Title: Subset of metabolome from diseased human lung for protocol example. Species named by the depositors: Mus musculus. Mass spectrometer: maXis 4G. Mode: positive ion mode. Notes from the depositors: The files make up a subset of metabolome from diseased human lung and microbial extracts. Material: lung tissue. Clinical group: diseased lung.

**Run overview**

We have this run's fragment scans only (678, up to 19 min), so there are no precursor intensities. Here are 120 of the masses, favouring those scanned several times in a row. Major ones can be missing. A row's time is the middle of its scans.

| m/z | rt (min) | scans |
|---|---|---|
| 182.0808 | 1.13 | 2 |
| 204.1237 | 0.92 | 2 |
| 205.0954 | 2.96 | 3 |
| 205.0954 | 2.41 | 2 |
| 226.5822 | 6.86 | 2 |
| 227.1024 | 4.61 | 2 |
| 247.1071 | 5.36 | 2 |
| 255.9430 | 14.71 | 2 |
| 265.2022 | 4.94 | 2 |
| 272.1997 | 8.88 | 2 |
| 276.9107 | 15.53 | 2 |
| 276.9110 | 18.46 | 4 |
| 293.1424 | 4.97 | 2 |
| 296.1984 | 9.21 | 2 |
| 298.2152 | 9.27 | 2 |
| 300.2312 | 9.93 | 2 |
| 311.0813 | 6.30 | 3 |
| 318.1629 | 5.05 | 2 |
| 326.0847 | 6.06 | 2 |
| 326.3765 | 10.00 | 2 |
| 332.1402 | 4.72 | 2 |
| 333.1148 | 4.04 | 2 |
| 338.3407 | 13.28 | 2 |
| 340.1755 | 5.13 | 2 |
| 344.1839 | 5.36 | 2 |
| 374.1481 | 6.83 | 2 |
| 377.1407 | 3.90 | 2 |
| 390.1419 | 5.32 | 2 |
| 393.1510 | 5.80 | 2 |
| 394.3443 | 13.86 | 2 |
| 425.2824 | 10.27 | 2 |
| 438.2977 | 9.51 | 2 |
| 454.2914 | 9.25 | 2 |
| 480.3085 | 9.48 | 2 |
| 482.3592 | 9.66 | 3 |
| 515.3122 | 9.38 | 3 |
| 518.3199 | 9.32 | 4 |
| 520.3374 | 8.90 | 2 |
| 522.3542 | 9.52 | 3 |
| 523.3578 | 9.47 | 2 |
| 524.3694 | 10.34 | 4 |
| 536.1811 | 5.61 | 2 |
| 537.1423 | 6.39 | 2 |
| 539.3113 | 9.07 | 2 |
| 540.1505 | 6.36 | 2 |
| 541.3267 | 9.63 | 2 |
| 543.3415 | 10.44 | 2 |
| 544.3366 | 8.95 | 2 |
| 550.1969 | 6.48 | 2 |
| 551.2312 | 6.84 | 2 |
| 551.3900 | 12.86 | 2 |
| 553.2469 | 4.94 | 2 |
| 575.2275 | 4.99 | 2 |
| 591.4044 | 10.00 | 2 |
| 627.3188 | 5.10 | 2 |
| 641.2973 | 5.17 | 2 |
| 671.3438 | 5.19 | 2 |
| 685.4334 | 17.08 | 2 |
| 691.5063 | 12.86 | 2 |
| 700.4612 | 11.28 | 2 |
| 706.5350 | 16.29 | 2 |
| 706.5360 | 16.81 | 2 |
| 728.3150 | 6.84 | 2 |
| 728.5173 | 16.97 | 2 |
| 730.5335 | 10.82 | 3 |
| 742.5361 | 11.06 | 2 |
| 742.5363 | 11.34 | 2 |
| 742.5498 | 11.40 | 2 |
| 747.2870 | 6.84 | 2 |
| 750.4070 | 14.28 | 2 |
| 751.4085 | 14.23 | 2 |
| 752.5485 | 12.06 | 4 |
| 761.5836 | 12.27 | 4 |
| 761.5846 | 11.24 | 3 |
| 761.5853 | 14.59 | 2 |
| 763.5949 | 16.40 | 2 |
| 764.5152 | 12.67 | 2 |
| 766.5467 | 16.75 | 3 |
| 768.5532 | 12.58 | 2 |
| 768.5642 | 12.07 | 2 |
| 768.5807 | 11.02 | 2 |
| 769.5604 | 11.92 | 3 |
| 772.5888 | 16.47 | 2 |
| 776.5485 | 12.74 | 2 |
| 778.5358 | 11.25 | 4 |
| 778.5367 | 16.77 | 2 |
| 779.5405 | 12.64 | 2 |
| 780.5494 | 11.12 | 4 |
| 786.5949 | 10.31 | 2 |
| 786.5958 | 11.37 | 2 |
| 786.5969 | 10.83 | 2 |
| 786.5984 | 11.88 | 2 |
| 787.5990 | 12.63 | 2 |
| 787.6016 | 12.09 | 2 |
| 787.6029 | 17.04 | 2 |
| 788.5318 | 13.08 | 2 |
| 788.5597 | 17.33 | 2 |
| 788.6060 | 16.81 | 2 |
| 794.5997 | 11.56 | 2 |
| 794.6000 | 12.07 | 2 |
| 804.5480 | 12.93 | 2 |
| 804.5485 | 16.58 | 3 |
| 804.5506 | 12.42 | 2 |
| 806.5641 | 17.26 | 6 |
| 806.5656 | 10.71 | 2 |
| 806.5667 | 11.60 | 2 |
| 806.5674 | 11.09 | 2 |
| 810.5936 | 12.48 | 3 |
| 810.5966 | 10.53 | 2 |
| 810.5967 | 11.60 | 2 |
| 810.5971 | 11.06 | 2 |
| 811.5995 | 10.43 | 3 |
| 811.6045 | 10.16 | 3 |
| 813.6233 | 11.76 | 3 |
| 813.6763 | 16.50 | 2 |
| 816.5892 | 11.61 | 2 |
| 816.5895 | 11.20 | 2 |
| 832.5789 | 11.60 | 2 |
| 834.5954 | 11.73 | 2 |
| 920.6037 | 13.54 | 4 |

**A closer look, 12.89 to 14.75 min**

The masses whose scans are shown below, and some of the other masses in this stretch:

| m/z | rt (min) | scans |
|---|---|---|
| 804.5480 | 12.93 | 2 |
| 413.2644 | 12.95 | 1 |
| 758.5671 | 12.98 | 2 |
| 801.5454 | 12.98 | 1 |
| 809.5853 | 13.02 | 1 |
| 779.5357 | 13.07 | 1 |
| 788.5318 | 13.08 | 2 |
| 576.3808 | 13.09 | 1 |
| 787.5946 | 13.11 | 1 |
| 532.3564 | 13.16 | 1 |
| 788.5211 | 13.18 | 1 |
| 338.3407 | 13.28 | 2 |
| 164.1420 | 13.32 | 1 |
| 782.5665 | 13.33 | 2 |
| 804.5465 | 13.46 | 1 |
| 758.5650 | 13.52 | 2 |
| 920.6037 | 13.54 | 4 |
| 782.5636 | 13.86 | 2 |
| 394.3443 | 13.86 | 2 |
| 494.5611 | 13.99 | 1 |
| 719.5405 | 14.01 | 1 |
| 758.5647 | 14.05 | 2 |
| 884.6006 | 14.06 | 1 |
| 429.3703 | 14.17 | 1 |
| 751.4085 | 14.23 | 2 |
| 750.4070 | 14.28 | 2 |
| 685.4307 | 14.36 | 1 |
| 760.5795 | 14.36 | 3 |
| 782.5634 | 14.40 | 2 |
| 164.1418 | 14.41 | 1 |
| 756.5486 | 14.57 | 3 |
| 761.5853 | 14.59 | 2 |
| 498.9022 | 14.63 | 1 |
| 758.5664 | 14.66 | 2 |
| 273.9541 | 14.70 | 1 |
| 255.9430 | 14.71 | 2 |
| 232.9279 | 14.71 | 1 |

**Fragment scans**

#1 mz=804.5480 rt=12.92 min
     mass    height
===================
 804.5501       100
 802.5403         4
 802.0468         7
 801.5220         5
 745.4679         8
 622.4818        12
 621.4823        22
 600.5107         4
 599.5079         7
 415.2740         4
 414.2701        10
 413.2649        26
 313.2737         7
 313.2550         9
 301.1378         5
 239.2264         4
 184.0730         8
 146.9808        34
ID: Ion C44H80NNaO8P+, likely [M+Na]+ of C44H80NO8P; structure open. Likely class: Glycerophospholipids.
Peak formulas, by exact mass: m/z 804.5501 C44H80NNaO8P+ (precursor); m/z 745.4679 C41H71NaO8P+; m/z 313.2737 C19H37O3+; m/z 313.2550 C22H33O+; m/z 146.9808 C2H5NaO4P+

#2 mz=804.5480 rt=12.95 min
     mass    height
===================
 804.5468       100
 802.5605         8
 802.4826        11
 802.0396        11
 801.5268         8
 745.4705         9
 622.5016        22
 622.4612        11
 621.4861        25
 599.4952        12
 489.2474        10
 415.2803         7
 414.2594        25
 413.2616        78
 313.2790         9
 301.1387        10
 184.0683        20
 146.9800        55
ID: A weak lead: PC O-36:5;O, C44H80NO8P, [M+Na]+.
Peak formulas, by exact mass: m/z 804.5468 C44H80NNaO8P+ (precursor); m/z 745.4705 C41H71NaO8P+; m/z 146.9800 C2H5NaO4P+

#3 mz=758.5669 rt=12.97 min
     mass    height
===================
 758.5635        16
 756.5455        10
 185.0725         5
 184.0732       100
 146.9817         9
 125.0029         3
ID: Lipid PC 34:2 (C42H80NO8P, [M+H]+); chains and positions are not fixed.

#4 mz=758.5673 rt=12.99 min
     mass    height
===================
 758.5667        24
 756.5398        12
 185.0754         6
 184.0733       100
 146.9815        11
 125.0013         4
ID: Lipid PC 34:2 (C42H80NO8P, [M+H]+); chains and positions are not fixed.

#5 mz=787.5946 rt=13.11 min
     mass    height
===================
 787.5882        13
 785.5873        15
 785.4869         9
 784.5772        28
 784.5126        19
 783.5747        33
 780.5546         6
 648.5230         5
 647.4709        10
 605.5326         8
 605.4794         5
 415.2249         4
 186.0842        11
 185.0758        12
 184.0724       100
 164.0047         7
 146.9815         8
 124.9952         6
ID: Best ion formula, uncertain: C43H84N2O8P+.

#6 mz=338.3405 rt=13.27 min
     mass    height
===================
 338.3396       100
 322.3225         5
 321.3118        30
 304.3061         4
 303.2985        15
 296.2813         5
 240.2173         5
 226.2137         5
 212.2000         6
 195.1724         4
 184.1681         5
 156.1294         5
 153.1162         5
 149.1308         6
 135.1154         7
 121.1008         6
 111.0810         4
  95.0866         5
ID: A weak lead: FA 22:1 amide, C22H43NO, [M+H]+.
Peak formulas, by exact mass: m/z 338.3396 C22H44NO+ (precursor); m/z 321.3118 C22H41O+; m/z 226.2137 C14H28NO+; m/z 212.2000 C13H26NO+; m/z 195.1724 C13H23O+; m/z 184.1681 C11H22NO+; m/z 149.1308 C11H17+; m/z 135.1154 C10H15+; m/z 121.1008 C9H13+; m/z 111.0810 C7H11O+; m/z 95.0866 C7H11+

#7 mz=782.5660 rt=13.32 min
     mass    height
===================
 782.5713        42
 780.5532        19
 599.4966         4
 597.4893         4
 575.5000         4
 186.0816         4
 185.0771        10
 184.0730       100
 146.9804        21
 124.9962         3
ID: Best ion formula, uncertain: C44H81NO8P+.

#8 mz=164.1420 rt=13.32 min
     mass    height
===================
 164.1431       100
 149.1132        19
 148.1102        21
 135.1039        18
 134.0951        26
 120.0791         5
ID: Ion C11H18N+, likely [M+H]+ of C11H17N; structure open.
Peak formulas, by exact mass: m/z 164.1431 C11H18N+ (precursor); m/z 148.1102 C10H14N+; m/z 134.0951 C9H12N+; m/z 120.0791 C8H10N+
Possible structures for C11H17N [M+H]+ (probability): 2-butan-2-yl-4,5-dimethylpyridine, CCC(C)c1cc(C)c(C)cn1: 0.11; something else: 0.89

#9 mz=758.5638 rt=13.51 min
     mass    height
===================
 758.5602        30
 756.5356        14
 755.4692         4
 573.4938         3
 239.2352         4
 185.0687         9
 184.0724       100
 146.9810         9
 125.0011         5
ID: Lipid PC 34:2 (C42H80NO8P, [M+H]+); chains and positions are not fixed.
Peak formulas, by exact mass: m/z 758.5602 C42H81NO8P+ (precursor); m/z 125.0011 C2H6O4P+

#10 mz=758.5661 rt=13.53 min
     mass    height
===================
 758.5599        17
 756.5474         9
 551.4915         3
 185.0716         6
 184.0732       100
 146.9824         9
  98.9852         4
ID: Lipid PC 34:2 (C42H80NO8P, [M+H]+); chains and positions are not fixed.
Peak formulas, by exact mass: m/z 758.5599 C42H81NO8P+ (precursor); m/z 146.9824 C4H4O4P+; m/z 98.9852 H4O4P+

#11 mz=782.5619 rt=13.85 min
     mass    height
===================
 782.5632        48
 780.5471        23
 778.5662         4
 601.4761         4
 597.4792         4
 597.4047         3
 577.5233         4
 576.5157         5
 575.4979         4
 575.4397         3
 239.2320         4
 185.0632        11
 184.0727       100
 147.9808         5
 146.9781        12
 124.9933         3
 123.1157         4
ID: Best ion formula, uncertain: C44H81NO8P+. Likely class: Glycerophospholipids.
Peak formulas, by exact mass: m/z 782.5632 C44H81NO8P+ (precursor); m/z 123.1157 C9H15+

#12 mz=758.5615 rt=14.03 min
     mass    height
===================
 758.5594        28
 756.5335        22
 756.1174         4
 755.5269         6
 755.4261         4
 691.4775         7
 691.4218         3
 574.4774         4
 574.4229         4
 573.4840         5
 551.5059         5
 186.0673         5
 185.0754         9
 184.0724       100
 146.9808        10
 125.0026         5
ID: Lipid PC 34:2 (C42H80NO8P, [M+H]+); chains and positions are not fixed.
Peak formulas, by exact mass: m/z 758.5594 C42H81NO8P+ (precursor); m/z 573.4840 C37H65O4+; m/z 551.5059 C35H67O4+

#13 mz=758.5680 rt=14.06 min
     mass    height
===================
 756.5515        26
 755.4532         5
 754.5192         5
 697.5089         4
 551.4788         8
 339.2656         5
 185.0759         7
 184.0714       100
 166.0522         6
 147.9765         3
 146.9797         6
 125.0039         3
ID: Ion C42H81NO8P+, likely [M+H]+ of C42H80NO8P; structure open. Likely class: Glycerophospholipids.
Peak formulas, by exact mass: m/z 551.4788 C31H68O5P+

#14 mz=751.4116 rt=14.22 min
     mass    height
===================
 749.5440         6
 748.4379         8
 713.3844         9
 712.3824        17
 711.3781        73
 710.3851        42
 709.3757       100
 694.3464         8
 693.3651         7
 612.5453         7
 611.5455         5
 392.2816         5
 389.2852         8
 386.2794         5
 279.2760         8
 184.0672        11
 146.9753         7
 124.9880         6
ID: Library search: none. Formula: undetermined.

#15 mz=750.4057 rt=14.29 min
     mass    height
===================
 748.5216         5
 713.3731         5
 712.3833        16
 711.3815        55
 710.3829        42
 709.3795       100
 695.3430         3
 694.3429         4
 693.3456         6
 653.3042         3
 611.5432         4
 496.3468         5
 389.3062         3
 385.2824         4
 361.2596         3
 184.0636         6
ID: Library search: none. Candidate ion formulas, none certain: C39H60NO13+, score 0.15.

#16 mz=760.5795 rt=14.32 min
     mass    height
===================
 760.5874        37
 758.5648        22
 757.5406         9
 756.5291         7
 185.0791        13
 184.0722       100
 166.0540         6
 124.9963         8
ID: Fragments are those of a phosphatidylcholine. Mass fits PC 34:1, C42H82NO8P, as [M+H]+. Sum composition; the individual chains are not resolved.
Peak formulas, by exact mass: m/z 760.5874 C42H83NO8P+ (precursor); m/z 185.0791 C9H13O4+

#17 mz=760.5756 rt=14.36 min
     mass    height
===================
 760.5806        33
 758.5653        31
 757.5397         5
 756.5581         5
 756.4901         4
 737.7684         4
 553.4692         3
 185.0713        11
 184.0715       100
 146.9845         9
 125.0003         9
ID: Ion C42H83NO8P+, likely [M+H]+ of C42H82NO8P; structure open. This scan alone may not settle the call.
Peak formulas, by exact mass: m/z 760.5806 C42H83NO8P+ (precursor); m/z 146.9845 C4H4O4P+; m/z 125.0003 C2H6O4P+

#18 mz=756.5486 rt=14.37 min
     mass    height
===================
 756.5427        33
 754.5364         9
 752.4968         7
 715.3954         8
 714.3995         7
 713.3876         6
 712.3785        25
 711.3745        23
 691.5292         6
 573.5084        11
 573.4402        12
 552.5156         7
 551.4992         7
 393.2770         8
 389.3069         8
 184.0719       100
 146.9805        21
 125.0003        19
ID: Likely the lipid PC 34:3 (C42H78NO8P, [M+H]+).
Peak formulas, by exact mass: m/z 691.5292 C38H76O8P+; m/z 552.5156 C38H66NO+; m/z 125.0003 C2H6O4P+

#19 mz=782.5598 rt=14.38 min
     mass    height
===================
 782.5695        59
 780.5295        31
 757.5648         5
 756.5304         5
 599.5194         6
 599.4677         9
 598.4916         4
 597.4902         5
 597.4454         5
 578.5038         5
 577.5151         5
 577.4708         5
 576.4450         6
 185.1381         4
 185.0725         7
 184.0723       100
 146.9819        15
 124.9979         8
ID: Best ion formula, uncertain: C42H82NNaO8P+. This ion alone may not settle the call.
Peak formulas, by exact mass: m/z 782.5695 C42H82NNaO8P+ (precursor); m/z 597.4454 C31H66O8P+; m/z 146.9819 C2H5NaO4P+

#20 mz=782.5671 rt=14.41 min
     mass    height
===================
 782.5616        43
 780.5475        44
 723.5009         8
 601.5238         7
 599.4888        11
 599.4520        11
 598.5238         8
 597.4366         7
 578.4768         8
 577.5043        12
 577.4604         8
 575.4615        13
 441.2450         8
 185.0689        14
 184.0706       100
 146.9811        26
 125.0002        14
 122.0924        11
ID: Composition C42H82NNaO8P+; not identified further. Likely class: Glycerophospholipids. This ion alone may not settle the call.
Peak formulas, by exact mass: m/z 782.5616 C42H82NNaO8P+ (precursor); m/z 146.9811 C2H5NaO4P+; m/z 122.0924 C6H13NNa+

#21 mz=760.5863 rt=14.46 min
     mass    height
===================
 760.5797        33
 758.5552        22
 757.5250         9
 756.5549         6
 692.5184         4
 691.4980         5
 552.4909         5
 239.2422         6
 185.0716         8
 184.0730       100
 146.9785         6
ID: Ion C42H83NO8P+, likely [M+H]+ of C42H82NO8P; structure open.
Peak formulas, by exact mass: m/z 760.5797 C42H83NO8P+ (precursor); m/z 692.5184 C37H75NO8P+

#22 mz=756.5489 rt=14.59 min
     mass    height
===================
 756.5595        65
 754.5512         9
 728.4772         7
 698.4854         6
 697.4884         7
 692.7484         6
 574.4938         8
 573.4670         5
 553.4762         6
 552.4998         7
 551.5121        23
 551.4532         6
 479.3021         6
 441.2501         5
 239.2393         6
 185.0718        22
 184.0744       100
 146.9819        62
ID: Likely the lipid PC 34:3 (C42H78NO8P, [M+H]+).
Peak formulas, by exact mass: m/z 756.5595 C42H79NO8P+ (precursor); m/z 553.4762 C34H66O3P+; m/z 552.4998 C34H66NO4+; m/z 551.5121 C39H67O+

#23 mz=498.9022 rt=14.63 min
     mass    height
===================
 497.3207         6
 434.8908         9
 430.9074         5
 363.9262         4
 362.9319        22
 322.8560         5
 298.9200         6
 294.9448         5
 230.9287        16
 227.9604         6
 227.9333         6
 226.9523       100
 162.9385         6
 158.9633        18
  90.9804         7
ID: Likely salt cluster ion.

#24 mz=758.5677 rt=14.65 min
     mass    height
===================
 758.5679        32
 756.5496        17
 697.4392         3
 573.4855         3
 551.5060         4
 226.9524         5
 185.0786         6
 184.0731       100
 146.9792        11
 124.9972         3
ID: Ion C42H81NO8P+, likely [M+H]+ of C42H80NO8P; structure open. Likely class: Glycerophospholipids.

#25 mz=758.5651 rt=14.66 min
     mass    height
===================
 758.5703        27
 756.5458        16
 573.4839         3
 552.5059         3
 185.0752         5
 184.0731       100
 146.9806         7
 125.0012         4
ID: Ion C42H81NO8P+, likely [M+H]+ of C42H80NO8P; structure open.

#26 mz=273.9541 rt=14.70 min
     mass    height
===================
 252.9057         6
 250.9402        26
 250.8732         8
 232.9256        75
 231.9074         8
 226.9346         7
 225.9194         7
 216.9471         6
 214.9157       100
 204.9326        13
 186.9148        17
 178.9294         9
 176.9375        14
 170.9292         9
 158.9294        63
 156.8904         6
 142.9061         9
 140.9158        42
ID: Likely inorganic or metal-containing ion.

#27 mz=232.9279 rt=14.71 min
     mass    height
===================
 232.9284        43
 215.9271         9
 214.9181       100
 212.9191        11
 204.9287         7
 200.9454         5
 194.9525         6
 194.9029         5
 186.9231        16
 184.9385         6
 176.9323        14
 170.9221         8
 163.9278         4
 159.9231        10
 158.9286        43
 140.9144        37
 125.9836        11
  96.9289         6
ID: Likely inorganic or metal-containing ion.

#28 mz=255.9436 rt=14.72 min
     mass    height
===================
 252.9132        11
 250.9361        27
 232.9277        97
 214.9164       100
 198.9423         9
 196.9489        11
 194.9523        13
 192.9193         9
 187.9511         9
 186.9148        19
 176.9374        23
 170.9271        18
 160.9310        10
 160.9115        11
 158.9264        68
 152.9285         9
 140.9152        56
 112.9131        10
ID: Likely inorganic or metal-containing ion.

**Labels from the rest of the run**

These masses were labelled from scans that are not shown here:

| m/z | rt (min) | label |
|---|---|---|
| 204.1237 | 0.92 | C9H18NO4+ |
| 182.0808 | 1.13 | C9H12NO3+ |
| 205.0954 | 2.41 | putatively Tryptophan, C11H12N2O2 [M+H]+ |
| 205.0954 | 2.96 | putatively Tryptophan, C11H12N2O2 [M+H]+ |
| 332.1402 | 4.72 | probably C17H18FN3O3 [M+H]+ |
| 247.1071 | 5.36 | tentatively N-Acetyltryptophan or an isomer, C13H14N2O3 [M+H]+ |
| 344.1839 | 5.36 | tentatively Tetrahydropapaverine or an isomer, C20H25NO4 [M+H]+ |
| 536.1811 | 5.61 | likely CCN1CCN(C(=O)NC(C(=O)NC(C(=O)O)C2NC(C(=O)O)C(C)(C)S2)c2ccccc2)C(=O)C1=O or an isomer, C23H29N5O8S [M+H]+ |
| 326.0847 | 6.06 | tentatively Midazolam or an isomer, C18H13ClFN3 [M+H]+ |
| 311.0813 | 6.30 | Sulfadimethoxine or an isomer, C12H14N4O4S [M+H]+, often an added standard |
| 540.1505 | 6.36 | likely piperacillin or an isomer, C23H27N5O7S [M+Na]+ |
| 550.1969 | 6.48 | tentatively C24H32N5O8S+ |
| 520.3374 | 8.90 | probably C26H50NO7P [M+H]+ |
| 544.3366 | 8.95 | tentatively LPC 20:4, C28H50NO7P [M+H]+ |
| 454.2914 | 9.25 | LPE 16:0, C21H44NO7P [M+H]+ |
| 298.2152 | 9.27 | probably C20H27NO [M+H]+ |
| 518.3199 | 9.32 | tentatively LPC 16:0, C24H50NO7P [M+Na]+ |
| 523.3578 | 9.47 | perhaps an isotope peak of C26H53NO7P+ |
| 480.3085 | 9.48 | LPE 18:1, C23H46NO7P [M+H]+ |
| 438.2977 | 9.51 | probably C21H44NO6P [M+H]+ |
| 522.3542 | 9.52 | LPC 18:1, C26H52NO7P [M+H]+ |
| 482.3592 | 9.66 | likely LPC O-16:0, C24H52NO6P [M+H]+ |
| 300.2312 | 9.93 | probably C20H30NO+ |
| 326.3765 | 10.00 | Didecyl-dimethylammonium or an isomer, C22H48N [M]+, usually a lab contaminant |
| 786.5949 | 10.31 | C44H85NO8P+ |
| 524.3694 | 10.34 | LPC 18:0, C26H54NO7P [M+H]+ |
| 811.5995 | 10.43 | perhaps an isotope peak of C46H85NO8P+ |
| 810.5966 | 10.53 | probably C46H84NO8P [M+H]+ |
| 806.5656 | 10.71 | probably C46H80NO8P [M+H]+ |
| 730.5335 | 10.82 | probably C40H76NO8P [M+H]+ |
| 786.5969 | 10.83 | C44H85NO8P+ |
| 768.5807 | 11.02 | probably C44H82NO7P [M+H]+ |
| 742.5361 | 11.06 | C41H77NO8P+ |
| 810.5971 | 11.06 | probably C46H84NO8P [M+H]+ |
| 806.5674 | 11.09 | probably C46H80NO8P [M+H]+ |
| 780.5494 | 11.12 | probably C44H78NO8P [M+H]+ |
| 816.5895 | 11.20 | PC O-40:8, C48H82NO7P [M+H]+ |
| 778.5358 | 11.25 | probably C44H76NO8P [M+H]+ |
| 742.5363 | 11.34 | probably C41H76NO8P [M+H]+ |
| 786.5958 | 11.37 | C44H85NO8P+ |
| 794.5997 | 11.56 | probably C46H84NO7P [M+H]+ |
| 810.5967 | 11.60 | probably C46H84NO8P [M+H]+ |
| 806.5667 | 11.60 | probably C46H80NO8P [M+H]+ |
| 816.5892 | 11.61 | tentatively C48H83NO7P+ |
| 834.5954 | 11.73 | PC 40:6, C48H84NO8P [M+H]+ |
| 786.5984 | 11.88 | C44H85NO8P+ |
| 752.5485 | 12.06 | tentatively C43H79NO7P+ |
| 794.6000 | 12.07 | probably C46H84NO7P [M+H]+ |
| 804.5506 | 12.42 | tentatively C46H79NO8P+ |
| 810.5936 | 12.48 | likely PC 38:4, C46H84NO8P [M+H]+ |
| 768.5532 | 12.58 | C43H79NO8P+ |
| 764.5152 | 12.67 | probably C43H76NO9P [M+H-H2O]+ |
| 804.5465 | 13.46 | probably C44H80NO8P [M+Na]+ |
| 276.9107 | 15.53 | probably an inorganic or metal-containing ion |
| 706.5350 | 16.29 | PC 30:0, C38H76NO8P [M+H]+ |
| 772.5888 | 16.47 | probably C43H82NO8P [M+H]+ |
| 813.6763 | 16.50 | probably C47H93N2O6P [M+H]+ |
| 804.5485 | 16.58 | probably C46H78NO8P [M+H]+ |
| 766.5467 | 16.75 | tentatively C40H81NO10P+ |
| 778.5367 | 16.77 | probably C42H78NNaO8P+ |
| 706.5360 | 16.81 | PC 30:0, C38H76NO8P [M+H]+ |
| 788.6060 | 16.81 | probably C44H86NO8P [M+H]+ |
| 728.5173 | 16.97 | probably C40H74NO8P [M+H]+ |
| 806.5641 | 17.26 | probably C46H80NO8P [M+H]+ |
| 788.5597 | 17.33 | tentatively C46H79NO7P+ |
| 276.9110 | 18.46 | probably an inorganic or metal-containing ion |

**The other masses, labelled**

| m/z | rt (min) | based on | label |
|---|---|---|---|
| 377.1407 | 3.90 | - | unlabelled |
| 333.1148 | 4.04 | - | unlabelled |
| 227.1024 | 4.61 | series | likely an ethoxylated polymer, in a series with steps of C2H4O |
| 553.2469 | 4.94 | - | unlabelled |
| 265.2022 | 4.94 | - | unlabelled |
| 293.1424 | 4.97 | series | likely an ethoxylated polymer, in a series with steps of C2H4O |
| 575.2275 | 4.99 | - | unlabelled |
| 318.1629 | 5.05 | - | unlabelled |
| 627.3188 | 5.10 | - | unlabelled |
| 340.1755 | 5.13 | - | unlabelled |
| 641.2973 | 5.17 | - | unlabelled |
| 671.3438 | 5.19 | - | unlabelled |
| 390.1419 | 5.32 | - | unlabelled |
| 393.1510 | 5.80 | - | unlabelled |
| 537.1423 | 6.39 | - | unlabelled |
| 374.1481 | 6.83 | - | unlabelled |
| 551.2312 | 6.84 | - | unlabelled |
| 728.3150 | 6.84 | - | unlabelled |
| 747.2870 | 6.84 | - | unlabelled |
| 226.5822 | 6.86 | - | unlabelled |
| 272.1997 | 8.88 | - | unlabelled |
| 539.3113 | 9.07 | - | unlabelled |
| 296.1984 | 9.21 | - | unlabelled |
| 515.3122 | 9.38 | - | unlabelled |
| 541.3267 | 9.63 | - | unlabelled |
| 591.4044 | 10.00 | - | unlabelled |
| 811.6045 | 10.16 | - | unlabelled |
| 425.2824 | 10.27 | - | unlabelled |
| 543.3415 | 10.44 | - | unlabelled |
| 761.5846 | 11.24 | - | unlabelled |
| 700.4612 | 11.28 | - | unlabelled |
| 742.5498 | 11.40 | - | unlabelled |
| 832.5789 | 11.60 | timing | probably [M+Na]+ of the molecule that gives 810.5967 (C46H84NO8P) |
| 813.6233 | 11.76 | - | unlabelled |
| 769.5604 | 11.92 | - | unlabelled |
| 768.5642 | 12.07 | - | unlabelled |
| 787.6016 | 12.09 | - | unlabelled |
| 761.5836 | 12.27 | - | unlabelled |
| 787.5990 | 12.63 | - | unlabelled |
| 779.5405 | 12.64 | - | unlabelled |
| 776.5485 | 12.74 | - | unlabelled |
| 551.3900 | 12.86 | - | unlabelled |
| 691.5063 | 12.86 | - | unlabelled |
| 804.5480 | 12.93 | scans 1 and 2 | tentatively PC O-36:5;O, C44H80NO8P [M+Na]+ |
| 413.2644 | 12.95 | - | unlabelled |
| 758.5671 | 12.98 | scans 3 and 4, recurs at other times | PC 34:2, C42H80NO8P [M+H]+ (perhaps background, or a peak's tail) |
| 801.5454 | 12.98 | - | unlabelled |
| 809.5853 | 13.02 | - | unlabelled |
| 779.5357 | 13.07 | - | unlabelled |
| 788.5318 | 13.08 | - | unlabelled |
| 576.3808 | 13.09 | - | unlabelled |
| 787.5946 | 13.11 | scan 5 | tentatively C43H84N2O8P+ |
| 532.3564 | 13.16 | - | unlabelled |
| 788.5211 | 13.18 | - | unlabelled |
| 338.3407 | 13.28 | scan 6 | tentatively FA 22:1 amide, C22H43NO [M+H]+, usually a lab contaminant |
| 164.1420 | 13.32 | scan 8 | probably C11H17N [M+H]+ |
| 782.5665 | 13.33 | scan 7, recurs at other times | tentatively C44H81NO8P+ (perhaps background, or a peak's tail) |
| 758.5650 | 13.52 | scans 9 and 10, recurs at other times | PC 34:2, C42H80NO8P [M+H]+ (perhaps background, or a peak's tail) |
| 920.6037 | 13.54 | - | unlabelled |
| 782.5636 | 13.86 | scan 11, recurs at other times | tentatively C44H81NO8P+ (perhaps background, or a peak's tail) |
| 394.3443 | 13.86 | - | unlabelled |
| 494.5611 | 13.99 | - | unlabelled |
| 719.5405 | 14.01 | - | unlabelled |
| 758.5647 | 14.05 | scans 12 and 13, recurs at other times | PC 34:2, C42H80NO8P [M+H]+ (perhaps background, or a peak's tail) |
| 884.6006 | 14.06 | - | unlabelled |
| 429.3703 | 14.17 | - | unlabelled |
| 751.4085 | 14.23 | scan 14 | unlabelled |
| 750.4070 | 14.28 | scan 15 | unlabelled |
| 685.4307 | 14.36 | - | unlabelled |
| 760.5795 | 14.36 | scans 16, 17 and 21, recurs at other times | PC 34:1, C42H82NO8P [M+H]+ (perhaps background, or a peak's tail) |
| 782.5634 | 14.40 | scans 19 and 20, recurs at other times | tentatively C42H82NNaO8P+ (perhaps background, or a peak's tail) |
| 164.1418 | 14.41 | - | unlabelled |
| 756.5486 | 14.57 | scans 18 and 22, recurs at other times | likely PC 34:3, C42H78NO8P [M+H]+ (perhaps background, or a peak's tail) |
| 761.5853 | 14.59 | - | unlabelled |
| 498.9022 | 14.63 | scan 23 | probably a salt cluster ion |
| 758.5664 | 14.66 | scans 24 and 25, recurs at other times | probably C42H80NO8P [M+H]+ (perhaps background, or a peak's tail) |
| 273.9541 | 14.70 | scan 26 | probably an inorganic or metal-containing ion |
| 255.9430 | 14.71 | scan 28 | probably an inorganic or metal-containing ion |
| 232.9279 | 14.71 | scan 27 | probably an inorganic or metal-containing ion |
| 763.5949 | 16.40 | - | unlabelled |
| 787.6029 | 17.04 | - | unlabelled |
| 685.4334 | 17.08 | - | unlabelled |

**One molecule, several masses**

- At 11.60 min, 2 masses probably come from one molecule, C46H84NO8P: 810.5967 [M+H]+ and 832.5789 [M+Na]+.